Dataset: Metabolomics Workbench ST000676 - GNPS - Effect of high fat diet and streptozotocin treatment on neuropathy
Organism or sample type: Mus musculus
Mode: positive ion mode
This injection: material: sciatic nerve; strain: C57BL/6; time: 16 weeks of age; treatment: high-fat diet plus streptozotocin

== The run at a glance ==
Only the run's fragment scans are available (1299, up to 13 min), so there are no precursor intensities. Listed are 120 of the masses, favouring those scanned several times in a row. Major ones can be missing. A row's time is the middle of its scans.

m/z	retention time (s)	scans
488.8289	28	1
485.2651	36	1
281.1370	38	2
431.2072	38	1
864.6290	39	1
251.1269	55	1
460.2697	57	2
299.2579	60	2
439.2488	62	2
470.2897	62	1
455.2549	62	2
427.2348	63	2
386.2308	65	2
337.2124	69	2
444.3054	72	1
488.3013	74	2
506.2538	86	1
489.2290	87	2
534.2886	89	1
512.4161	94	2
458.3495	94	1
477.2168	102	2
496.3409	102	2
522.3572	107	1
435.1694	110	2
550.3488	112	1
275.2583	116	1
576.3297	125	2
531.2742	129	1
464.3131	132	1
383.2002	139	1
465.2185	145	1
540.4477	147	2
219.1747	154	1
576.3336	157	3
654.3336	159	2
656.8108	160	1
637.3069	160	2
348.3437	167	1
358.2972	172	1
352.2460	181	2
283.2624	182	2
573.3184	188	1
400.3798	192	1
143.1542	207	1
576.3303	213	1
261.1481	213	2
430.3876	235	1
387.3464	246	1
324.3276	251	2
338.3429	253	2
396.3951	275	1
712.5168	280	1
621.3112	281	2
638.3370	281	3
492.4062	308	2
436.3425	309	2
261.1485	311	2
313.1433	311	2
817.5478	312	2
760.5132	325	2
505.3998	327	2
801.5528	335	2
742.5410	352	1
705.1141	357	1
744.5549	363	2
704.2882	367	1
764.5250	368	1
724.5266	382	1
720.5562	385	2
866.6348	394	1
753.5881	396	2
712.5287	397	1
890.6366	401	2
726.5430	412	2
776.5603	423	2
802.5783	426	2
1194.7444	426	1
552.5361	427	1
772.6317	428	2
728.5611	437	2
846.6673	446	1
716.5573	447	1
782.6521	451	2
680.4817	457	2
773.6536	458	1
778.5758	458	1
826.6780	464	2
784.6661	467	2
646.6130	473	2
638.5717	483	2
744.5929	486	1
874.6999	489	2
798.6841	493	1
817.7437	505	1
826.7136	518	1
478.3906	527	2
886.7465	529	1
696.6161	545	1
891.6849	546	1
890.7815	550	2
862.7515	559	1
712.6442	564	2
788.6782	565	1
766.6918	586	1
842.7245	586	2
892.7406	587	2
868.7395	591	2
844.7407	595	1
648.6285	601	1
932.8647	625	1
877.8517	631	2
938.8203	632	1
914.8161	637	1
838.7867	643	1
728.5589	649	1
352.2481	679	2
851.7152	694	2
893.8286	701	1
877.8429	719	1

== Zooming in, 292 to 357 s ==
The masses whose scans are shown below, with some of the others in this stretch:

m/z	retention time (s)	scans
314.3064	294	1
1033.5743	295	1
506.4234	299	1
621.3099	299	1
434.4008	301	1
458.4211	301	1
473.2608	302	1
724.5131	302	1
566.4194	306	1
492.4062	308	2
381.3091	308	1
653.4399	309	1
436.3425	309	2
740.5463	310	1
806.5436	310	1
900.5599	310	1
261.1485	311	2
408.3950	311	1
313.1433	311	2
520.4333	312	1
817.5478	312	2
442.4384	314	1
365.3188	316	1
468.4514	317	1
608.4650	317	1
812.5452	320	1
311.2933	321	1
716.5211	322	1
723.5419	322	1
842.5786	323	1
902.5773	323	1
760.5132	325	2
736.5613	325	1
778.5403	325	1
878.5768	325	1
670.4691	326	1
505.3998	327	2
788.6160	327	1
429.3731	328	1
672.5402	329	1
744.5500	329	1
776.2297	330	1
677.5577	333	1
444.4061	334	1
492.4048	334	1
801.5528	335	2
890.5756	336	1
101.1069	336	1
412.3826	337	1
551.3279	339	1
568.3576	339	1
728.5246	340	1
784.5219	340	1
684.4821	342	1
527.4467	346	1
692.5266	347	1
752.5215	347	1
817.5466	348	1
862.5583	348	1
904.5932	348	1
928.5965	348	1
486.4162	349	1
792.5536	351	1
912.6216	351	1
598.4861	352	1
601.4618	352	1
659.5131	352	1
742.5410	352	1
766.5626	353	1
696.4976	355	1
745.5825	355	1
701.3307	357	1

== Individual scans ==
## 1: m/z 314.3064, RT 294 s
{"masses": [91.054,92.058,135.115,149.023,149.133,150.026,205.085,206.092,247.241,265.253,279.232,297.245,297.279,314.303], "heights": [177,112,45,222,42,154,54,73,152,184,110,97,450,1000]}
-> Composition C19H40NO2+; not identified further. A better scan would help confirm this. (p = 0.90).
Peak assignments: 91.054: C7H7+ | 149.133: C11H17+ | 247.241: C18H31+ | 265.253: C18H33O+ | 297.279: C19H37O2+ (loss of NH3) | 314.303: precursor

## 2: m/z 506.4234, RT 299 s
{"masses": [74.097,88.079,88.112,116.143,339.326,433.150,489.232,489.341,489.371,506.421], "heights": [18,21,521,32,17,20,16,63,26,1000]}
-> By mass alone: 116.143 C7H18N+, 88.112 C5H14N+. Tentative formulas, best first: C31H56NO4+, score 0.29. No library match.

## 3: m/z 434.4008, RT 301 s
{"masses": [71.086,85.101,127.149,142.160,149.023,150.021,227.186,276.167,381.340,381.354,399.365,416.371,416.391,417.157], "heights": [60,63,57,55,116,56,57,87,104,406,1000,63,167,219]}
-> Best ion formula, uncertain: C28H52NO2+.

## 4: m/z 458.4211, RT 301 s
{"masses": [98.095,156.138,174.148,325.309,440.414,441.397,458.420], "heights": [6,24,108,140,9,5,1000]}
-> Ion C27H56NO4+, likely [M+H]+ of C27H55NO4; structure open. (p = 0.94). Class: Fatty Acyls.
Peak assignments: 156.138: C9H18NO+ | 174.148: C9H20NO2+ | 325.309: C21H41O2+ | 458.420: precursor
Ranked candidates for C27H55NO4 [M+H]+: CCCCCCCCCCCCCCCCCC(=O)OC(C)CN(CC(C)O)CC(C)O (in silico) (10%) | other (90%)

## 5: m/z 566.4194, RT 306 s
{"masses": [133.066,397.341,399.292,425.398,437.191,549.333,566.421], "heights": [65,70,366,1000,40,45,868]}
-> Level 3: LPE 24:0 | C29H60NO7P | [M+H]+.
Peak assignments: 133.066: C9H9O+ | 425.398: C27H53O3+ | 566.421: precursor

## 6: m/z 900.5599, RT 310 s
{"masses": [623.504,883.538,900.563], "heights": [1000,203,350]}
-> PI 38:6, C47H79O13P, [M+NH4]+; phosphatidylinositol by its class-specific fragments.

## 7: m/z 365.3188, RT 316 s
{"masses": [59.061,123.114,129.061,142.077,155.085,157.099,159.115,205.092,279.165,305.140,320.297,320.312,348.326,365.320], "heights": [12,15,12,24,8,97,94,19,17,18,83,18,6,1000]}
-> Neutral losses: CH3NO to 320.297. By mass alone: 155.085 C12H11+, 59.061 C2H7N2+. No formula scored well. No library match.

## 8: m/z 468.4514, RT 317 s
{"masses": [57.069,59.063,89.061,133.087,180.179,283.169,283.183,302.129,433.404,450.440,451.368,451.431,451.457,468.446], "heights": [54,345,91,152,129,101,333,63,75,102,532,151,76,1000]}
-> Neutral losses: H2O to 450.440. By mass alone: 57.069 C4H9+. No formula scored well. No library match.

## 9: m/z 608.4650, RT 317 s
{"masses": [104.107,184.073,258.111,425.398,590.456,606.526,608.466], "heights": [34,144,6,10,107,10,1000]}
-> Level 3: LPC 24:0 | C32H66NO7P | [M+H]+.
Peak assignments: 104.107: C5H14NO+ | 184.073: C5H15NO4P+ | 425.398: C27H53O3+ | 590.456: C32H65NO6P+ (loss of H2O) | 608.466: precursor

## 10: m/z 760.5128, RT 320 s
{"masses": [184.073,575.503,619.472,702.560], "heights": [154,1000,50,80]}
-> Level 3: PS 34:2 | C40H74NO10P | [M+H]+.
Peak assignments: 575.503: C37H67O4+

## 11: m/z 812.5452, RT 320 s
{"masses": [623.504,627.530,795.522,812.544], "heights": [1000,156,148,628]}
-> [M+NH4]+ of PG 38:6, C44H75O10P (rule-based lipid annotation). Sum composition; the individual chains are not resolved.

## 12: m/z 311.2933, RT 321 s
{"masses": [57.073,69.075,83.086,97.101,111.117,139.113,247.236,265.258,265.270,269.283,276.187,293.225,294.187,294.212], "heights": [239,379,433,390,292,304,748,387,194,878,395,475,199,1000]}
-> Neutral losses: C2H2O to 269.283. By mass alone: 111.117 C8H15+, 97.101 C7H13+, 83.086 C6H11+. No formula scored well. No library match.

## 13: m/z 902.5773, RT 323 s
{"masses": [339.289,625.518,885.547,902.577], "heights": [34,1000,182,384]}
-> Level 3: PI 38:5 | C47H81O13P | [M+NH4]+.
Peak assignments: 885.547: C47H82O13P+ (loss of NH3) | 902.577: precursor

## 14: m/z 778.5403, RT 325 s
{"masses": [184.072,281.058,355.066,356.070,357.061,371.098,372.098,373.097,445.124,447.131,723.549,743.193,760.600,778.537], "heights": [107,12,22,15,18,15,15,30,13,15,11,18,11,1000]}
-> PC 36:6, C44H76NO8P, [M+H]+; phosphatidylcholine by its class-specific fragments.
Peak assignments: 184.072: C5H15NO4P+ | 372.098: C19H19NO5P+ | 778.537: precursor

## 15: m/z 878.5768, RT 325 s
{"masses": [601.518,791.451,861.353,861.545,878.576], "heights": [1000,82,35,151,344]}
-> [M+NH4]+ of PI 36:3, C45H81O13P (rule-based lipid annotation).
Peak assignments: 601.518: C39H69O4+ | 861.545: C45H82O13P+ (loss of NH3) | 878.576: precursor

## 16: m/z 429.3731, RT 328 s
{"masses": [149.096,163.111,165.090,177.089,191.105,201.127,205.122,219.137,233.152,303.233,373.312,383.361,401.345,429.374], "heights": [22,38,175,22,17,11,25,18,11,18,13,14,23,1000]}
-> Composition C29H49O2+; not identified further. (p = 0.98). Class: Prenol lipids.
Peak assignments: 149.096: C10H13O+ | 163.111: C11H15O+ | 165.090: C10H13O2+ | 201.127: C14H17O+ | 205.122: C13H17O2+ | 219.137: C14H19O2+ | 303.233: C20H31O2+ | 373.312: C25H41O2+ (loss of C4H8) | 429.374: precursor
Ranked candidates for C29H48O2 [M+H]+: Cc1c(C)c2c(c(C)c1O)CCC(C)(C=CCC(C)CCCC(C)CCCC(C)C)O2 (26%) | other (74%)

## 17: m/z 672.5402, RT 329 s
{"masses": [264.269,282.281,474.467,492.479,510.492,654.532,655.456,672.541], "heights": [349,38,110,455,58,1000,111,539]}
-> Fragments are those of a hexosylceramide. Mass fits HexCer 18:1;O2/14:0, C38H73NO8, as [M+H]+.
Peak assignments: 264.269: C18H34N+ | 474.467: C32H60NO+ | 492.479: C32H62NO2+ | 654.532: C38H72NO7+ (loss of H2O) | 672.541: precursor

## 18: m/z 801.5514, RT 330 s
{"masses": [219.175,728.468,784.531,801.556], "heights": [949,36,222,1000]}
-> Tentatively Irganox 3114, CC(C)(C)c1cc(Cn2c(=O)n(Cc3cc(C(C)(C)C)c(O)c(C(C)(C)C)c3)c(=O)n(Cc3cc(C(C)(C)C)c(O)c(C(C)(C)C)c3)c2=O)cc(C(C)(C)C)c1O (C48H69N3O6, [M+NH4]+). (p = 0.65). Class: Benzene and substituted derivatives.
Peak assignments: 219.175: C15H23O+ | 801.556: precursor
Ranked candidates for C48H69N3O6 [M+NH4]+: Irganox 3114, CC(C)(C)c1cc(Cn2c(=O)n(Cc3cc(C(C)(C)C)c(O)c(C(C)(C)C)c3)c(=O)n(Cc3cc(C(C)(C)C)c(O)c(C(C)(C)C)c3)c2=O)cc(C(C)(C)C)c1O (65%) | other (35%)

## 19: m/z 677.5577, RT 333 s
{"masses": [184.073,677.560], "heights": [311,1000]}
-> Lipid: SM 32:0;O2 (C37H77N2O6P, [M+H]+).
Peak assignments: 184.073: C5H15NO4P+ | 677.560: precursor

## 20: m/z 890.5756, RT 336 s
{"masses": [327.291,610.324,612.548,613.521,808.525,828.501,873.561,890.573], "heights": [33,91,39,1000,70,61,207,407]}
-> PI 37:4, C46H81O13P, [M+NH4]+; phosphatidylinositol by its class-specific fragments. Sum composition; the individual chains are not resolved.
Peak assignments: 613.521: C40H69O4+ | 828.501: C43H75NO12P+ | 890.573: precursor

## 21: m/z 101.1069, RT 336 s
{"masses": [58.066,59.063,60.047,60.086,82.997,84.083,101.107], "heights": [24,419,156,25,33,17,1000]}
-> Ion C5H13N2+, likely [M+H]+ of C5H12N2; structure open.

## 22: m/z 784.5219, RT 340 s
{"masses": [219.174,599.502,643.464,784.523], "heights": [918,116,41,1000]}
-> Appears at about the same time as scan 18, and together they fit one molecule, C48H69N3O6, as [M+NH4]+ there and [M+H]+ here. So this ion is probably C48H70N3O6+.
Peak assignments: 219.174: C15H23O+ | 784.523: precursor

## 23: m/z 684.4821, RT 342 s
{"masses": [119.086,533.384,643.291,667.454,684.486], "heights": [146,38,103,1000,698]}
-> Neutral losses: NH3 to 667.454. Tentative formulas, best first: C41H66NO7+, score 0.50. Under C41H66NO7+: peaks explained: 667.454 C41H63O7+, 119.086 C9H11+. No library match.

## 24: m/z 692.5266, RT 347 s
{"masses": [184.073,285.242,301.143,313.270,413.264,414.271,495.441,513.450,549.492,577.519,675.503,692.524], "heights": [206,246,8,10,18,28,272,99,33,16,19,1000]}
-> [M+H]+ of PC 29:0, C37H74NO8P (rule-based lipid annotation). Only the total of carbons and double bonds is known.
Peak assignments: 184.073: C5H15NO4P+ | 285.242: C17H33O3+ | 413.264: C19H42O7P+ | 495.441: C31H59O4+ | 513.450: C31H61O5+ | 692.524: precursor

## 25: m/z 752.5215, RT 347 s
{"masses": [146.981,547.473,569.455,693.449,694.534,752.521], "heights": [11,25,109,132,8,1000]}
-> Ion C40H76NNaO8P+, likely [M+Na]+ of C40H76NO8P; structure open. (p = 0.98).
Peak assignments: 146.981: C2H5NaO4P+ | 693.449: C37H67NaO8P+ (loss of C3H9N) | 752.521: precursor

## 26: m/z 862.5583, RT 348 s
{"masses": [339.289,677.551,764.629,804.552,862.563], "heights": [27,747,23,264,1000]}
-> Fragments are those of a phosphatidylserine. Mass fits PS 42:7, C48H80NO10P, as [M+H]+.
Peak assignments: 804.552: C46H79NO8P+ (loss of C2H2O2) | 862.563: precursor

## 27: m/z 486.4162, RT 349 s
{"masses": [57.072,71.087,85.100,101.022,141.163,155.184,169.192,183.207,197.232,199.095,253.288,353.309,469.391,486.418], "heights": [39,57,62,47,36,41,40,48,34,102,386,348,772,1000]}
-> Composition C28H56NO5+; not identified further. (p = 0.98).
Peak assignments: 85.100: C6H13+ | 101.022: C4H5O3+ | 141.163: C10H21+ | 199.095: C10H15O4+ | 253.288: C18H37+ | 353.309: C25H39N+• | 469.391: C28H53O5+ (loss of NH3) | 486.418: precursor

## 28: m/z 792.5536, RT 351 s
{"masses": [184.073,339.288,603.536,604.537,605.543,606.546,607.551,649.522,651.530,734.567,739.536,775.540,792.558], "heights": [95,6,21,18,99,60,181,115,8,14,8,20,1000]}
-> Level 4: C45H79NO8P+.
Peak assignments: 184.073: C5H15NO4P+ | 603.536: C39H71O4+ | 606.546: C38H72NO4+ | 649.522: C43H69O4+ | 792.558: precursor

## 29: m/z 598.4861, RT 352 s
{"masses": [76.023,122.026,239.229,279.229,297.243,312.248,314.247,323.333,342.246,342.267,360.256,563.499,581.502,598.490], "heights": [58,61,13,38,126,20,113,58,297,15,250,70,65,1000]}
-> Best ion formula, uncertain: C35H68NO4S+. (p = 0.66).
Peak assignments: 297.243: C18H33O3+ | 314.247: C21H32NO+ | 342.246: C19H36NO2S+ | 360.256: C19H38NO3S+ | 598.490: precursor
Ranked candidates for C35H67NO4S [M+H]+: 2-[di(hexadecanoyl)amino]-3-sulfanylpropanoic acid, CCCCCCCCCCCCCCCC(=O)N(C(=O)CCCCCCCCCCCCCCC)C(CS)C(=O)O (24%) | 2-(hexadecanoylamino)-3-hexadecanoylsulfanylpropanoic acid, CCCCCCCCCCCCCCCC(=O)NC(CSC(=O)CCCCCCCCCCCCCCC)C(=O)O (13%) | other (63%)

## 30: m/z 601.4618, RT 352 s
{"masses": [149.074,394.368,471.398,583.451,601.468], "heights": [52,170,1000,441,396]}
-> Ion C33H65N2O5S+, likely [M+H]+ of C33H64N2O5S; structure open. (p = 0.99). Class: Fatty Acyls.
Peak assignments: 149.074: C5H13N2OS+ | 394.368: C25H48NO2+ | 471.398: C27H55N2O2S+ | 583.451: C33H63N2O4S+ (loss of H2O)
Ranked candidates for C33H64N2O5S [M+H]+: CCCCCCCCCCCCCCCCCCCCCC(=O)SCCNC(=O)CCNC(=O)C(O)C(C)(C)CO (in silico) (19%) | other (81%)

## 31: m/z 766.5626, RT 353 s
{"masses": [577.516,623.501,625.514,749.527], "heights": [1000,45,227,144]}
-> PG 34:1, C40H77O10P, [M+NH4]+; phosphatidylglycerol (or its isomer BMP) by its class-specific fragments.
Peak assignments: 577.516: C37H69O4+ | 623.501: C34H72O7P+ | 625.514: C34H74O7P+

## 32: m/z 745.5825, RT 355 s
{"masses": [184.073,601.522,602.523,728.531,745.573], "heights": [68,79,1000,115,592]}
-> Best ion formula, uncertain: C41H82N2O7P+.

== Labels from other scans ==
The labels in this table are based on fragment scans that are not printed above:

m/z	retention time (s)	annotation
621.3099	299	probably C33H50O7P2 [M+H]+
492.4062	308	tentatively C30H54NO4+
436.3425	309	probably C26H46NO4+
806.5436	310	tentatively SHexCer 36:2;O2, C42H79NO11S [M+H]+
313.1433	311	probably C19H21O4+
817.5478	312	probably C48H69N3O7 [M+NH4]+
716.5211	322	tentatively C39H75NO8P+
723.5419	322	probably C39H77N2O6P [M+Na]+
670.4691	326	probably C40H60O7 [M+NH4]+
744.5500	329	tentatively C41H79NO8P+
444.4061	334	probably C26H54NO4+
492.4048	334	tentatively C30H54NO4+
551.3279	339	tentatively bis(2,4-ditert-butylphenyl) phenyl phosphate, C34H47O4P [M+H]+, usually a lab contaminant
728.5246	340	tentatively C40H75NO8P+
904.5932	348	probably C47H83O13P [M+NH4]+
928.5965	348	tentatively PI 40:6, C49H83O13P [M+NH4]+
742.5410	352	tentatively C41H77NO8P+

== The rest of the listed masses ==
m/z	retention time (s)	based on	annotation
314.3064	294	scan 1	probably C19H40NO2+
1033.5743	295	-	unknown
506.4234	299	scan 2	unknown
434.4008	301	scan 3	tentatively C28H52NO2+
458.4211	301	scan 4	probably C27H55NO4 [M+H]+
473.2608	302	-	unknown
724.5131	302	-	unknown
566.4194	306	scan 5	LPE 24:0, C29H60NO7P [M+H]+
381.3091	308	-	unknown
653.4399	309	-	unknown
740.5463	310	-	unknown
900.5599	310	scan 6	PI 38:6, C47H79O13P [M+NH4]+
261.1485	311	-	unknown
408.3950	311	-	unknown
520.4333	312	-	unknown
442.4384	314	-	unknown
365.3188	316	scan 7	unknown
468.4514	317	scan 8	unknown
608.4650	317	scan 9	LPC 24:0, C32H66NO7P [M+H]+
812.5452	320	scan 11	PG 38:6 or its isomer BMP, C44H75O10P [M+NH4]+
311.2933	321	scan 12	unknown
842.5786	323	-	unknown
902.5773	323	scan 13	PI 38:5, C47H81O13P [M+NH4]+
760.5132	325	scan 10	PS 34:2, C40H74NO10P [M+H]+
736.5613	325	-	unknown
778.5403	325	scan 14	PC 36:6, C44H76NO8P [M+H]+
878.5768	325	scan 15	PI 36:3, C45H81O13P [M+NH4]+
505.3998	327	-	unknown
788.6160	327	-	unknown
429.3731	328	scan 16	C29H49O2+
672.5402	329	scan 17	HexCer 18:1;O2/14:0, C38H73NO8 [M+H]+
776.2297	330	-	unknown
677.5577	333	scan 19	SM 32:0;O2, C37H77N2O6P [M+H]+
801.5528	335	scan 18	tentatively Irganox 3114, C48H69N3O6 [M+NH4]+, usually a lab contaminant
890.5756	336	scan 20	PI 37:4, C46H81O13P [M+NH4]+
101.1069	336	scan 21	probably C5H12N2 [M+H]+
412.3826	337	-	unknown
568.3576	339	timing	probably [M+NH4]+ of the molecule that gives 551.3279 (tentatively bis(2,4-ditert-butylphenyl) phenyl phosphate), usually a lab contaminant
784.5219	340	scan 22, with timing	probably [M+H]+ of the molecule that gives 801.5528 (tentatively Irganox 3114), usually a lab contaminant
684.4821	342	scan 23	unknown
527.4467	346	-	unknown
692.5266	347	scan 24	PC 29:0, C37H74NO8P [M+H]+
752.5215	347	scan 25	probably C40H76NO8P [M+Na]+
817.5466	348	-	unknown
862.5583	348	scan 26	PS 42:7, C48H80NO10P [M+H]+
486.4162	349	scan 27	C28H56NO5+
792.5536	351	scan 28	C45H79NO8P+
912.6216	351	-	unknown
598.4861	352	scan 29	tentatively C35H68NO4S+
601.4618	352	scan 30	probably C33H64N2O5S [M+H]+
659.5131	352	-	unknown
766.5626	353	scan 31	PG 34:1 or its isomer BMP, C40H77O10P [M+NH4]+
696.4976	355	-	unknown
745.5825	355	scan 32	tentatively C41H82N2O7P+
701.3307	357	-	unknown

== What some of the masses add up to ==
- At 335 s, 2 masses probably come from one molecule, tentatively Irganox 3114 (C48H69N3O6), usually a lab contaminant: 801.5528 [M+NH4]+ and 784.5219 [M+H]+.
- At 339 s, 2 masses probably come from one molecule, tentatively bis(2,4-ditert-butylphenyl) phenyl phosphate (C34H47O4P), usually a lab contaminant: 551.3279 [M+H]+ and 568.3576 [M+NH4]+.